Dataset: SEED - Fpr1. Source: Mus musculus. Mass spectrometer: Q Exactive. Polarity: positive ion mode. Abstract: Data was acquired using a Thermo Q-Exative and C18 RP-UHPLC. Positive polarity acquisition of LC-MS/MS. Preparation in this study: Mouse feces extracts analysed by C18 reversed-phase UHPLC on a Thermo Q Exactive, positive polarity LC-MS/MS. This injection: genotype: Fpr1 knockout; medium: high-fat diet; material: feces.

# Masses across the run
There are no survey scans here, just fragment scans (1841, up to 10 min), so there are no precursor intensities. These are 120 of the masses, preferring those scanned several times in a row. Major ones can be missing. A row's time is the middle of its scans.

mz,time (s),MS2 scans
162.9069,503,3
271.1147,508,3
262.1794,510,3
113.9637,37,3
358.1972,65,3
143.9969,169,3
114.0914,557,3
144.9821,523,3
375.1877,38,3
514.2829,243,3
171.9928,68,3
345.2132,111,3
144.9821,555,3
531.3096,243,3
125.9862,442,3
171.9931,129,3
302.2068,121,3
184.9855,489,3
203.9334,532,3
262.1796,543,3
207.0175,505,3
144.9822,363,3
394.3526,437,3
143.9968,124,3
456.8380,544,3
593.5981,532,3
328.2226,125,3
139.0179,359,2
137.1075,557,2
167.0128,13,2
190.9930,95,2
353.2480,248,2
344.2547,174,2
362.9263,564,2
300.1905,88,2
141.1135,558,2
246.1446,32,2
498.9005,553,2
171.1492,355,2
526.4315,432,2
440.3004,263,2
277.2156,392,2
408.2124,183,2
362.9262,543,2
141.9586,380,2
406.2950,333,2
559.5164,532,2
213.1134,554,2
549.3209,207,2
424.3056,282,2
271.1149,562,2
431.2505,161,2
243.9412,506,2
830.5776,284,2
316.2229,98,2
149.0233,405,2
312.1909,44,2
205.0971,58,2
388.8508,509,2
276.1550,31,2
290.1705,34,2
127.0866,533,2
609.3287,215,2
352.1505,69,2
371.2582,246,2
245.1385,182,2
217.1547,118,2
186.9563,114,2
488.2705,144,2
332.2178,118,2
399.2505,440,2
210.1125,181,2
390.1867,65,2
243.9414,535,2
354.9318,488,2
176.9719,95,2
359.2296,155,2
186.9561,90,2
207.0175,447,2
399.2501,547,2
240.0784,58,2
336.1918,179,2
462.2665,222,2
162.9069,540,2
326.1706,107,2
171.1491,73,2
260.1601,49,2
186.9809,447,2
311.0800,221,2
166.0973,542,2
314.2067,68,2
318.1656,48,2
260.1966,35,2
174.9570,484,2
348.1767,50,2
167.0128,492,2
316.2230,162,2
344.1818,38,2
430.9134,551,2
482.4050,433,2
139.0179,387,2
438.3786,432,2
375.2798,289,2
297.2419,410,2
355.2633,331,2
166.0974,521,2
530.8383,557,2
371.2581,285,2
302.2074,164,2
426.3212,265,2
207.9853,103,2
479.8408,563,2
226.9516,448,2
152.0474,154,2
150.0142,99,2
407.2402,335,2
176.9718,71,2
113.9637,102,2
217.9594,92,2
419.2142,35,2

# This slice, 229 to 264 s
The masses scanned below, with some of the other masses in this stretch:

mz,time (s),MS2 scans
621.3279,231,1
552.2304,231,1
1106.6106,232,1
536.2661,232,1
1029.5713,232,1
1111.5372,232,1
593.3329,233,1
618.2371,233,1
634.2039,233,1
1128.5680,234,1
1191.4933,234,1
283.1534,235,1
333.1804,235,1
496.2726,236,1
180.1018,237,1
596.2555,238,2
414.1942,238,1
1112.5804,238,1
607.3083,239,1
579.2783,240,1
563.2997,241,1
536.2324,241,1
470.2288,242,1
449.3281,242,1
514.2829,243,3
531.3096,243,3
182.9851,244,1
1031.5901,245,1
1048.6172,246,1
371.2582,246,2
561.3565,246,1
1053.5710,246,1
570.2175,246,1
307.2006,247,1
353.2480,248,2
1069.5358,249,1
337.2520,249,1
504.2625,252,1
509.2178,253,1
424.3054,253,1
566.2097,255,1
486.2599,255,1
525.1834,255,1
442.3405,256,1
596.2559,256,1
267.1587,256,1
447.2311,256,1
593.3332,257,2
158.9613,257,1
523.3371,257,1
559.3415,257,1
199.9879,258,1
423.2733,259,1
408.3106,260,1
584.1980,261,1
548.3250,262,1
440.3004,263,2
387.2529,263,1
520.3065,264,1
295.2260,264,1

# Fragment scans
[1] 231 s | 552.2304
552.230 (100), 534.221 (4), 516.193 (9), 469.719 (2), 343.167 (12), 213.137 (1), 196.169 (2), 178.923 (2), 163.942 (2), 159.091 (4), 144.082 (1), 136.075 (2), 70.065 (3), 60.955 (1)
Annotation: Precursor loses H2O to 534.221. Fragments with one fitting formula: 70.065 C4H8N+.

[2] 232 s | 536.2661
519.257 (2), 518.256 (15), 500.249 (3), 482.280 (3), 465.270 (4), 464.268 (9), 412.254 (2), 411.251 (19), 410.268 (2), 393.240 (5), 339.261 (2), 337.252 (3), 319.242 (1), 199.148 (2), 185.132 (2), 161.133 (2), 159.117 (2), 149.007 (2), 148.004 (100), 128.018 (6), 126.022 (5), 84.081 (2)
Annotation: Tentatively CC(CCC(=O)NCCS(=O)(=O)O)C1CCC2C3C(O)CC4CC(O)CCC4(C)C3CC(=O)C12C or a related isomer (C26H43NO7S, [M+Na]+). Likely class: Steroids and steroid derivatives.
Annotated peaks:
  126.022 = C2H8NO3S+
  148.004 = C2H7NNaO3S+
  411.251 = C24H36NaO4+
  464.268 = C22H42NO7S+ loss of C4HNa
  518.256 = C26H41NNaO6S+ loss of H2O

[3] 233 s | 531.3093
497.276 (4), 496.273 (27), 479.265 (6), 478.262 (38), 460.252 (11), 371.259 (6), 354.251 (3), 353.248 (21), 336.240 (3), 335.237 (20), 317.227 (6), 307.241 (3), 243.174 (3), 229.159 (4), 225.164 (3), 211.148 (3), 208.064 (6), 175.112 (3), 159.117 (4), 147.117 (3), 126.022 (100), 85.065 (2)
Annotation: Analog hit: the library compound | CC(CCC(=O)O)C1CCC2C3C(O)CC4CC(NCCS(=O)(=O)O)CCC4(C)C3CCC12C | [M+NH4]+ | delta +13.9793 | +O -H2. Likely C26H43NO7S, observed as [M+NH4]+. Treat the relationship as a lead only.
Annotated peaks:
  126.022 = C2H8NO3S+
  147.117 = C11H15+
  159.117 = C12H15+
  175.112 = C12H15O+
  211.148 = C16H19+
  225.164 = C17H21+
  229.159 = C16H21O+
  371.259 = C24H35O3+
  460.252 = C26H38NO4S+
  478.262 = C26H40NO5S+ loss of 2 H2O + NH3
  496.273 = C26H42NO6S+ loss of H2O + NH3

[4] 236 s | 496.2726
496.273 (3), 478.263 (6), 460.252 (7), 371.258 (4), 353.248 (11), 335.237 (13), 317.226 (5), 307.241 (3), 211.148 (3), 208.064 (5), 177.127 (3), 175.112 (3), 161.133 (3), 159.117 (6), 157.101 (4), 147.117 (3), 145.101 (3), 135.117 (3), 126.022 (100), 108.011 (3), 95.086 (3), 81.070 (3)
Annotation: Ion formula C26H42NO6S+; adduct and structure open. Likely class: Steroids and steroid derivatives.
Annotated peaks:
  126.022 = C2H8NO3S+
  159.117 = C12H15+
  208.064 = C7H14NO4S+
  317.226 = C24H29+
  335.237 = C24H31O+
  353.248 = C24H33O2+
  371.258 = C24H35O3+
  460.252 = C26H38NO4S+ loss of 2 H2O
  478.263 = C26H40NO5S+ loss of H2O
  496.273 = C26H42NO6S+ (precursor)

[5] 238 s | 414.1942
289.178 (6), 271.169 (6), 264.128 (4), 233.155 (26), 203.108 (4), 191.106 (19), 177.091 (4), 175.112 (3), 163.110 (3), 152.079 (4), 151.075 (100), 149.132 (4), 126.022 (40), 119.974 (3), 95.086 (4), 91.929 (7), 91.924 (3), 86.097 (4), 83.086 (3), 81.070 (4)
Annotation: C20H32NO6S+; most likely C20H31NO6S as [M+H]+. No structure assigned. Likely class: Benzopyrans.
Ranked candidates for C20H31NO6S [M+H]+:
  Cc1c(O)cc2c(c1C)OC(C)(CCCC(C)C(=O)NCCS(=O)(=O)O)CC2 (in silico): 21%
  not listed: 79%
Annotated peaks:
  81.070 = C6H9+
  95.086 = C7H11+
  126.022 = C2H8NO3S+
  151.075 = C9H11O2+
  191.106 = C12H15O2+
  233.155 = C15H21O2+
  271.169 = C18H23O2+

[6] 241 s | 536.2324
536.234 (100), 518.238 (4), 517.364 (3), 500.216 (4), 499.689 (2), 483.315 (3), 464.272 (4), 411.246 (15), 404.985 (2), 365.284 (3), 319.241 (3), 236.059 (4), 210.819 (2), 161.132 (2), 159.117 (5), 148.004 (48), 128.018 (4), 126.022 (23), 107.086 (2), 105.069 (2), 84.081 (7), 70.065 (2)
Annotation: Fragments with one fitting formula: 161.132 C12H17+, 159.117 C12H15+, 107.086 C8H11+, 105.069 C8H9+, 84.081 C5H10N+, 70.065 C4H8N+.

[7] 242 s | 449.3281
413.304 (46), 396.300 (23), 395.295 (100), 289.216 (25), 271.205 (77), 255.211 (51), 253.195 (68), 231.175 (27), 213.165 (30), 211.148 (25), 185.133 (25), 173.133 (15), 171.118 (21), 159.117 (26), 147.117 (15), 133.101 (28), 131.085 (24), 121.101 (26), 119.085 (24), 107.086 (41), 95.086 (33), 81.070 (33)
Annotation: Ion formula C27H45O5+; adduct and structure open. Likely class: Steroids and steroid derivatives.
Ranked candidates:
  CC(CCC(O)C(C)C1C(O)CC2C3C(O)CC4CC(O)CCC4(C)C3CCC21C)C(=O)O as [M+H-H2O]+: 17%
  CC(CCC(O)C(C)C1CCC2C3C(O)CC4CC(O)CCC4(C)C3CC(O)C12C)C(=O)O as [M+H-H2O]+: 9%
  CC1CCC(C(C)C2CCC3C4C(O)CC5CC(O)CCC5(C)C4CC(O)C23C)OC1=O as [M+H]+: 3%
  CC(CCC(O)C(C)C(=O)O)C1C(O)CC2C3C(O)CC4CC(O)CCC4(C)C3CCC21C as [M+H-H2O]+: 3%
  not listed: 68%
Annotated peaks:
  81.070 = C6H9+
  95.086 = C7H11+
  107.086 = C8H11+
  119.085 = C9H11+
  121.101 = C9H13+
  131.085 = C10H11+
  133.101 = C10H13+
  147.117 = C11H15+
  159.117 = C12H15+
  171.118 = C13H15+
  173.133 = C13H17+
  185.133 = C14H17+
  211.148 = C16H19+
  213.165 = C16H21+
  231.175 = C16H23O+
  255.211 = C19H27+
  271.205 = C19H27O+
  289.216 = C19H29O2+
  395.295 = C27H39O2+ loss of 3 H2O
  413.304 = C27H41O3+ loss of 2 H2O

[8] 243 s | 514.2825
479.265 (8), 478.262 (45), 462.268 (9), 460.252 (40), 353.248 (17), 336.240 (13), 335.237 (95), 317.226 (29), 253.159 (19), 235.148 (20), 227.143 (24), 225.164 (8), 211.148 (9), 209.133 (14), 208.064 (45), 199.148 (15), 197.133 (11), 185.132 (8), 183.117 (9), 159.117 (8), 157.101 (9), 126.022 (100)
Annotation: Comes out with scan 3, and together they fit one molecule, C26H43NO7S, as [M+NH4]+ there and [M+H]+ here. Tentatively 7-oxo-taurodeoxycholate, CC(CCC(=O)NCCS(=O)(=O)O)C1CCC2C3C(=O)CC4CC(O)CCC4(C)C3CC(O)C12C (C26H43NO7S, [M+H]+). Likely class: Steroids and steroid derivatives.
Ranked candidates for C26H43NO7S [M+H]+:
  7-oxo-taurodeoxycholate, CC(CCC(=O)NCCS(=O)(=O)O)C1CCC2C3C(=O)CC4CC(O)CCC4(C)C3CC(O)C12C: 54%
  not listed: 46%
Annotated peaks:
  126.022 = C2H8NO3S+
  157.101 = C12H13+
  159.117 = C12H15+
  183.117 = C14H15+
  185.132 = C14H17+
  197.133 = C15H17+
  199.148 = C15H19+
  208.064 = C7H14NO4S+
  209.133 = C16H17+
  211.148 = C16H19+
  225.164 = C17H21+
  227.143 = C16H19O+
  235.148 = C18H19+
  253.159 = C18H21O+
  317.226 = C24H29+
  335.237 = C24H31O+
  353.248 = C24H33O2+
  460.252 = C26H38NO4S+ loss of 3 H2O
  478.262 = C26H40NO5S+ loss of 2 H2O

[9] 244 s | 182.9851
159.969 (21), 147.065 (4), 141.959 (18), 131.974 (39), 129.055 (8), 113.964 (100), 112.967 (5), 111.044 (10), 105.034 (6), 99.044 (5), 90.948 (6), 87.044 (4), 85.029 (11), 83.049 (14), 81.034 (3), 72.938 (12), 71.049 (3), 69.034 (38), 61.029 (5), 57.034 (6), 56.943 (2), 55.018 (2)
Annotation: Reads as inorganic or metal-containing ion.

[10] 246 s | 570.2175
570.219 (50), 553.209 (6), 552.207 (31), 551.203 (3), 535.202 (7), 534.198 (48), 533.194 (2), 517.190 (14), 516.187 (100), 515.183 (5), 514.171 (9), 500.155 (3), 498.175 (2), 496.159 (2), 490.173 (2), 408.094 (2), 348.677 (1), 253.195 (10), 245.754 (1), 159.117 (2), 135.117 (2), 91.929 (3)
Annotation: Precursor loses H2O to 552.207, 2 H2O to 534.198, 3 H2O to 516.187.

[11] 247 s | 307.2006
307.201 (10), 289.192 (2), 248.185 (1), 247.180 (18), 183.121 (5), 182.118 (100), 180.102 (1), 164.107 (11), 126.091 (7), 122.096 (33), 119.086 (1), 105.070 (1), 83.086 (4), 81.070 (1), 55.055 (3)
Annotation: Tentative composition C17H27N2O3+.
Annotated peaks:
  122.096 = C8H12N+
  126.091 = C7H12NO+
  164.107 = C10H14NO+
  182.118 = C10H16NO2+
  247.180 = C15H23N2O+ loss of C2H4O2
  307.201 = C17H27N2O3+ (precursor)

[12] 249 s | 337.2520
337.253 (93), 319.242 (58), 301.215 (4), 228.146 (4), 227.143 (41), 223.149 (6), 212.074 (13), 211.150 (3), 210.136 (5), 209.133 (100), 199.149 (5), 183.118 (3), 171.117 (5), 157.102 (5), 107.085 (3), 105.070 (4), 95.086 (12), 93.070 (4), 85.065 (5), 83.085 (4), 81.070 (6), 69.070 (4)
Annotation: Tentative composition C24H33O+.
Annotated peaks:
  81.070 = C6H9+
  85.065 = C5H9O+
  93.070 = C7H9+
  95.086 = C7H11+
  105.070 = C8H9+
  157.102 = C12H13+
  171.117 = C13H15+
  209.133 = C16H17+
  223.149 = C17H19+
  227.143 = C16H19O+
  319.242 = C24H31+ loss of H2O
  337.253 = C24H33O+ (precursor)

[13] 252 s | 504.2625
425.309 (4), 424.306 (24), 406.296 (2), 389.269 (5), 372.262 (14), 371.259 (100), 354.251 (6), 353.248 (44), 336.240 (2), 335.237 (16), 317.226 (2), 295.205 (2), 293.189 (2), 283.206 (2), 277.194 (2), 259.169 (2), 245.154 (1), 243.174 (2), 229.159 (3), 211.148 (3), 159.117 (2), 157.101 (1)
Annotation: Tentative composition C24H42NO8S+.

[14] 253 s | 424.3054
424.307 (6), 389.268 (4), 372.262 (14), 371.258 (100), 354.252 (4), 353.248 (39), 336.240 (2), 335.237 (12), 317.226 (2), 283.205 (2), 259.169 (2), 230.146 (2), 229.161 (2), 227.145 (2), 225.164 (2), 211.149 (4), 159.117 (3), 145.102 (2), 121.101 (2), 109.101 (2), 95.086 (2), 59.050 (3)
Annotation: Likely 3-Dehydrocholic acid, CC(CCC(=O)O)C1CCC2C3C(O)CC4CC(=O)CCC4(C)C3CC(O)C12C or a close isomer (C24H38O5, [M+NH4]+). Likely class: Steroids and steroid derivatives.
Ranked candidates for C24H38O5 [M+NH4]+:
  3-Dehydrocholic acid, CC(CCC(=O)O)C1CCC2C3C(O)CC4CC(=O)CCC4(C)C3CC(O)C12C: 39%
  not listed: 61%
Annotated peaks:
  335.237 = C24H31O+
  353.248 = C24H33O2+
  371.258 = C24H35O3+ loss of 2 H2O + NH3
  424.307 = C24H42NO5+ (precursor)

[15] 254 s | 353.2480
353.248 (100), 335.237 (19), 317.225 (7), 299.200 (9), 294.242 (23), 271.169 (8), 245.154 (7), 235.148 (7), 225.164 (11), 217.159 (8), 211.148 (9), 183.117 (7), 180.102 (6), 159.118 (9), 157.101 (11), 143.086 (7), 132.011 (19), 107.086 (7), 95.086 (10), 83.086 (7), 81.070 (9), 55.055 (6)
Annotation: Ion formula C24H33O2+; adduct and structure open. Likely class: Steroids and steroid derivatives. May be an in-source fragment.
Annotated peaks:
  55.055 = C4H7+
  81.070 = C6H9+
  83.086 = C6H11+
  95.086 = C7H11+
  107.086 = C8H11+
  143.086 = C11H11+
  157.101 = C12H13+
  159.118 = C12H15+
  183.117 = C14H15+
  211.148 = C16H19+
  217.159 = C15H21O+
  225.164 = C17H21+
  235.148 = C18H19+
  245.154 = C16H21O2+
  271.169 = C18H23O2+ loss of C6H10
  299.200 = C20H27O2+ loss of C4H6
  335.237 = C24H31O+ loss of H2O
  353.248 = C24H33O2+ (precursor)

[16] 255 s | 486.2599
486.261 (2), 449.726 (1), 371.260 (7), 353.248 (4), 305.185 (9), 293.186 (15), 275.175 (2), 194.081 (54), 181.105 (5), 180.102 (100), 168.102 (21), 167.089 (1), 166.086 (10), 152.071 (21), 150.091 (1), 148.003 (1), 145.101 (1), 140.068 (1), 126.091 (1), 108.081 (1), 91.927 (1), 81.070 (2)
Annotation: C26H36N3O6+; most likely C26H35N3O6 as [M+H]+. No structure assigned.
Ranked candidates for C26H35N3O6 [M+H]+:
  CCC1C(=O)NC(Cc2[nH]c(Cc3[nH]c(C=O)c(C)c3CCC(=O)O)c(CCC(=O)O)c2C)C1C (in silico): 12%
  not listed: 88%
Annotated peaks:
  152.071 = C8H10NO2+
  166.086 = C9H12NO2+
  168.102 = C9H14NO2+
  180.102 = C10H14NO2+
  194.081 = C10H12NO3+
  293.186 = C16H25N2O3+
  305.185 = C17H25N2O3+
  353.248 = C24H33O2+
  486.261 = C26H36N3O6+ (precursor)

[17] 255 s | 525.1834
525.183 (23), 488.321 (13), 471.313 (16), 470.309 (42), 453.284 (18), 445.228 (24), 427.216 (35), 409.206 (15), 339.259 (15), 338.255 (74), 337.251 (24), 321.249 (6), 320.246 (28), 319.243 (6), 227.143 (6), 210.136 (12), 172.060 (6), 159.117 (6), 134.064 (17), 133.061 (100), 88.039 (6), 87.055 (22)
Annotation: Precursor loses SO3 to 445.228. Fragments with one fitting formula: 159.117 C12H15+, 88.039 C3H6NO2+, 87.055 C3H7N2O+.

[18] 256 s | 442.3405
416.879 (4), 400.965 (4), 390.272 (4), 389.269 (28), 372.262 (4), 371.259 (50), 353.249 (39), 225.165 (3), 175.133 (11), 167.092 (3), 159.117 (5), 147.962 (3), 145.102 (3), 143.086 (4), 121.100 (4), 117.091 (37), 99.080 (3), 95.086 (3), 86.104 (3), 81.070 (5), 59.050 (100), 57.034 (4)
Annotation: Fragments with one fitting formula: 117.091 C6H13O2+, 59.050 C3H7O+.

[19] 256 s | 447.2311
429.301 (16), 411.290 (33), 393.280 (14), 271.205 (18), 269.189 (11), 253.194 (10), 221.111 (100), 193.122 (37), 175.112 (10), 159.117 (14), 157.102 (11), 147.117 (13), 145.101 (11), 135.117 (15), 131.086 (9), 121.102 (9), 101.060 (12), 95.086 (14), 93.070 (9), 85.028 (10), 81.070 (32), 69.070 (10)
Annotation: Tentative composition C24H35N2O4S+.
Annotated peaks:
  69.070 = C5H9+
  81.070 = C6H9+
  85.028 = C4H5O2+
  93.070 = C7H9+
  95.086 = C7H11+
  101.060 = C5H9O2+
  121.102 = C9H13+
  131.086 = C10H11+
  135.117 = C10H15+
  145.101 = C11H13+
  147.117 = C11H15+
  157.102 = C12H13+
  159.117 = C12H15+
  175.112 = C12H15O+
  193.122 = C12H17O2+
  221.111 = C12H17N2S+
  271.205 = C19H27O+

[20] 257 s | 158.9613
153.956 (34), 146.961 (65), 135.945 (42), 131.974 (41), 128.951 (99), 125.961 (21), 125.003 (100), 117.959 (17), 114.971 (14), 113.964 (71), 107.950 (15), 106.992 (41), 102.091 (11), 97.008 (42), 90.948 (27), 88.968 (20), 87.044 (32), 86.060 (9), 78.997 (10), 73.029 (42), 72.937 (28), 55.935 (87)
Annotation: Reads as salt cluster ion.

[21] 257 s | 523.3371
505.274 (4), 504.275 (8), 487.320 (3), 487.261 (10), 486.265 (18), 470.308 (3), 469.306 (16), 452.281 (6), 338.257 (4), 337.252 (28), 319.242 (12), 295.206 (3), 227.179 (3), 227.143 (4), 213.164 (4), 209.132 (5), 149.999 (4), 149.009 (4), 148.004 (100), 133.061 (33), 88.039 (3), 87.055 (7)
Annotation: Likely Asn-CA, CC(CCC(=O)NC(CC(N)=O)C(=O)O)C1CCC2C3C(O)CC4CC(O)CCC4(C)C3CC(O)C12C or a close isomer (C28H46N2O7, [M+H]+). Likely class: Steroids and steroid derivatives.
Ranked candidates for C28H46N2O7 [M+H]+:
  Asn-CA, CC(CCC(=O)NC(CC(N)=O)C(=O)O)C1CCC2C3C(O)CC4CC(O)CCC4(C)C3CC(O)C12C: 24%
  not listed: 76%
Annotated peaks:
  87.055 = C3H7N2O+
  133.061 = C4H9N2O3+
  209.132 = C16H17+
  227.143 = C16H19O+
  452.281 = C28H38NO4+
  469.306 = C28H41N2O4+ loss of 3 H2O

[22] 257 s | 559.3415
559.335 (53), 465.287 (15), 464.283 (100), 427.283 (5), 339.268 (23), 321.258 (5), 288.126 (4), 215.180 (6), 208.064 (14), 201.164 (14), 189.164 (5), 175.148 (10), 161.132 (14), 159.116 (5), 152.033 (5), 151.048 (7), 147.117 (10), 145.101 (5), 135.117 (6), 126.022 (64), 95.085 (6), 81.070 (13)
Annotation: Fragments with one fitting formula: 161.132 C12H17+, 159.116 C12H15+, 147.117 C11H15+, 145.101 C11H13+, 135.117 C10H15+, 95.085 C7H11+, 81.070 C6H9+.

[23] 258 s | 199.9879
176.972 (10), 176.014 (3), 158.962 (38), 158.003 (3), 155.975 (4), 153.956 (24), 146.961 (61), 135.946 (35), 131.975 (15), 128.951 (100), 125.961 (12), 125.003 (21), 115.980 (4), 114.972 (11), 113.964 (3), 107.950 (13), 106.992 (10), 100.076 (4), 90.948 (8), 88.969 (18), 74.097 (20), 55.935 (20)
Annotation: Reads as inorganic or metal-containing ion.

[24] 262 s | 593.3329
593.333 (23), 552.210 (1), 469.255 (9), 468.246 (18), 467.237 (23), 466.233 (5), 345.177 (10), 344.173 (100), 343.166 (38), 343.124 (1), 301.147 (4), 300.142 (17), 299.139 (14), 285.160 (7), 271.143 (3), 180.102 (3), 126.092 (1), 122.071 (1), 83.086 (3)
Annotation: Tentatively Urobilinogen, CCC1=C(C)C(Cc2[nH]c(Cc3[nH]c(CC4NC(=O)C(C)=C4CC)c(C)c3CCC(=O)O)c(CCC(=O)O)c2C)NC1=O (C33H44N4O6, [M+H]+). Likely class: Tetrapyrroles and derivatives.
Ranked candidates for C33H44N4O6 [M+H]+:
  Urobilinogen, CCC1=C(C)C(Cc2[nH]c(Cc3[nH]c(CC4NC(=O)C(C)=C4CC)c(C)c3CCC(=O)O)c(CCC(=O)O)c2C)NC1=O: 51%
  CCC=C(C)C(Cc1[nH]c(C=C2N=C(CC3NC(=O)C(C)=C3CC)C(C)=C2CCC(=O)O)c(CCC(=O)O)c1C)NC=O: 9%
  not listed: 40%
Annotated peaks:
  285.160 = C17H21N2O2+
  299.139 = C17H19N2O3+
  300.142 = C12H20N4O5+•
  343.166 = C19H23N2O4+
  344.173 = C19H24N2O4+•
  466.233 = C26H32N3O5+
  593.333 = C33H45N4O6+ (precursor)

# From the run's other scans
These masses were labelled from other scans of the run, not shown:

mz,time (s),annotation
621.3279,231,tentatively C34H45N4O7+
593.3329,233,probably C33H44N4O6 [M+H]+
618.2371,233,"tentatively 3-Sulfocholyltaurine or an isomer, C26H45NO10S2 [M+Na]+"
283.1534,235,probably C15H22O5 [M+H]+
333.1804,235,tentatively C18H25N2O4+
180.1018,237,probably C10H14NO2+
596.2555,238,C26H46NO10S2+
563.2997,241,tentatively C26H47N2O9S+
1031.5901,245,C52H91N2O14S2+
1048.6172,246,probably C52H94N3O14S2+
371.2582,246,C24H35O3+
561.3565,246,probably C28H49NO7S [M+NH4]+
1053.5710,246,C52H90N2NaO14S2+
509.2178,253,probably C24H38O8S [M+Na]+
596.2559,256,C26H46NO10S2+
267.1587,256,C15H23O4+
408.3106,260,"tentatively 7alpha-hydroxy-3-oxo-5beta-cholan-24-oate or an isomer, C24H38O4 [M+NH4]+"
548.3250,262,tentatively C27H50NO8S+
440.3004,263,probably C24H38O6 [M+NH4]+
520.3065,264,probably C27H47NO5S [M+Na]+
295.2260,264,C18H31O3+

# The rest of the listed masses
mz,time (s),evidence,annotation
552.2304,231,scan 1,unknown
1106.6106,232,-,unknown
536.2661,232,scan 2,"tentatively CC(CCC(=O)NCCS(=O)(=O)O)C1CCC2C3C(O)CC4CC(O)CCC4(C)C3CC(=O)C12C or an isomer, C26H43NO7S [M+Na]+"
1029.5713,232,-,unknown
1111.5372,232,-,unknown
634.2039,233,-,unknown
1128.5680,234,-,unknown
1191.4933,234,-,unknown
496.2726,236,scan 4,C26H42NO6S+
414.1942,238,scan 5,probably C20H31NO6S [M+H]+
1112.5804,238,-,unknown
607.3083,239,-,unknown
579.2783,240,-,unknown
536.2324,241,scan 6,unknown
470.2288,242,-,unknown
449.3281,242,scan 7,C27H45O5+
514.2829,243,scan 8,"tentatively 7-oxo-taurodeoxycholate, C26H43NO7S [M+H]+"
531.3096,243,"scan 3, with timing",probably [M+NH4]+ of the molecule that gives 514.2829 (tentatively 7-oxo-taurodeoxycholate)
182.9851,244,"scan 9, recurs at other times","probably an inorganic or metal-containing ion (perhaps background, or a peak's tail)"
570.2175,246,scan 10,unknown
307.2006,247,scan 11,tentatively C17H27N2O3+
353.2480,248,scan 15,C24H33O2+
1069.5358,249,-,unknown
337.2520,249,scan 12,tentatively C24H33O+
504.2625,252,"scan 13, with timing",probably [M+NH4]+ of the molecule that gives 509.2178 (C24H38O8S)
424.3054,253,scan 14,"likely 3-Dehydrocholic acid or an isomer, C24H38O5 [M+NH4]+"
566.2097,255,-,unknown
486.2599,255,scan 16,probably C26H35N3O6 [M+H]+
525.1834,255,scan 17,unknown
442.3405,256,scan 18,unknown
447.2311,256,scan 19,tentatively C24H35N2O4S+
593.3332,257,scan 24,"tentatively Urobilinogen, C33H44N4O6 [M+H]+"
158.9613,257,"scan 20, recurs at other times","probably a salt cluster ion (perhaps background, or a peak's tail)"
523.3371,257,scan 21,"likely Asn-CA or an isomer, C28H46N2O7 [M+H]+"
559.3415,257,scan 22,unknown
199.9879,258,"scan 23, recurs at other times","probably an inorganic or metal-containing ion (perhaps background, or a peak's tail)"
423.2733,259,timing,probably [M+H]+ of the molecule that gives 440.3004 (C24H38O6)
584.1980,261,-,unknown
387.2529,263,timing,probably [M+H-2H2O]+ of the molecule that gives 440.3004 (C24H38O6)

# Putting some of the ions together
- At 243 s, 2 masses probably come from one molecule, tentatively 7-oxo-taurodeoxycholate (C26H43NO7S): 514.2829 [M+H]+ and 531.3096 [M+NH4]+.
- At 253 s, 2 masses probably come from one molecule, C24H38O8S: 509.2178 [M+Na]+ and 504.2625 [M+NH4]+.
- At 263 s, 3 masses probably come from one molecule, C24H38O6: 440.3004 [M+NH4]+, 423.2733 [M+H]+ and 387.2529 [M+H-2H2O]+.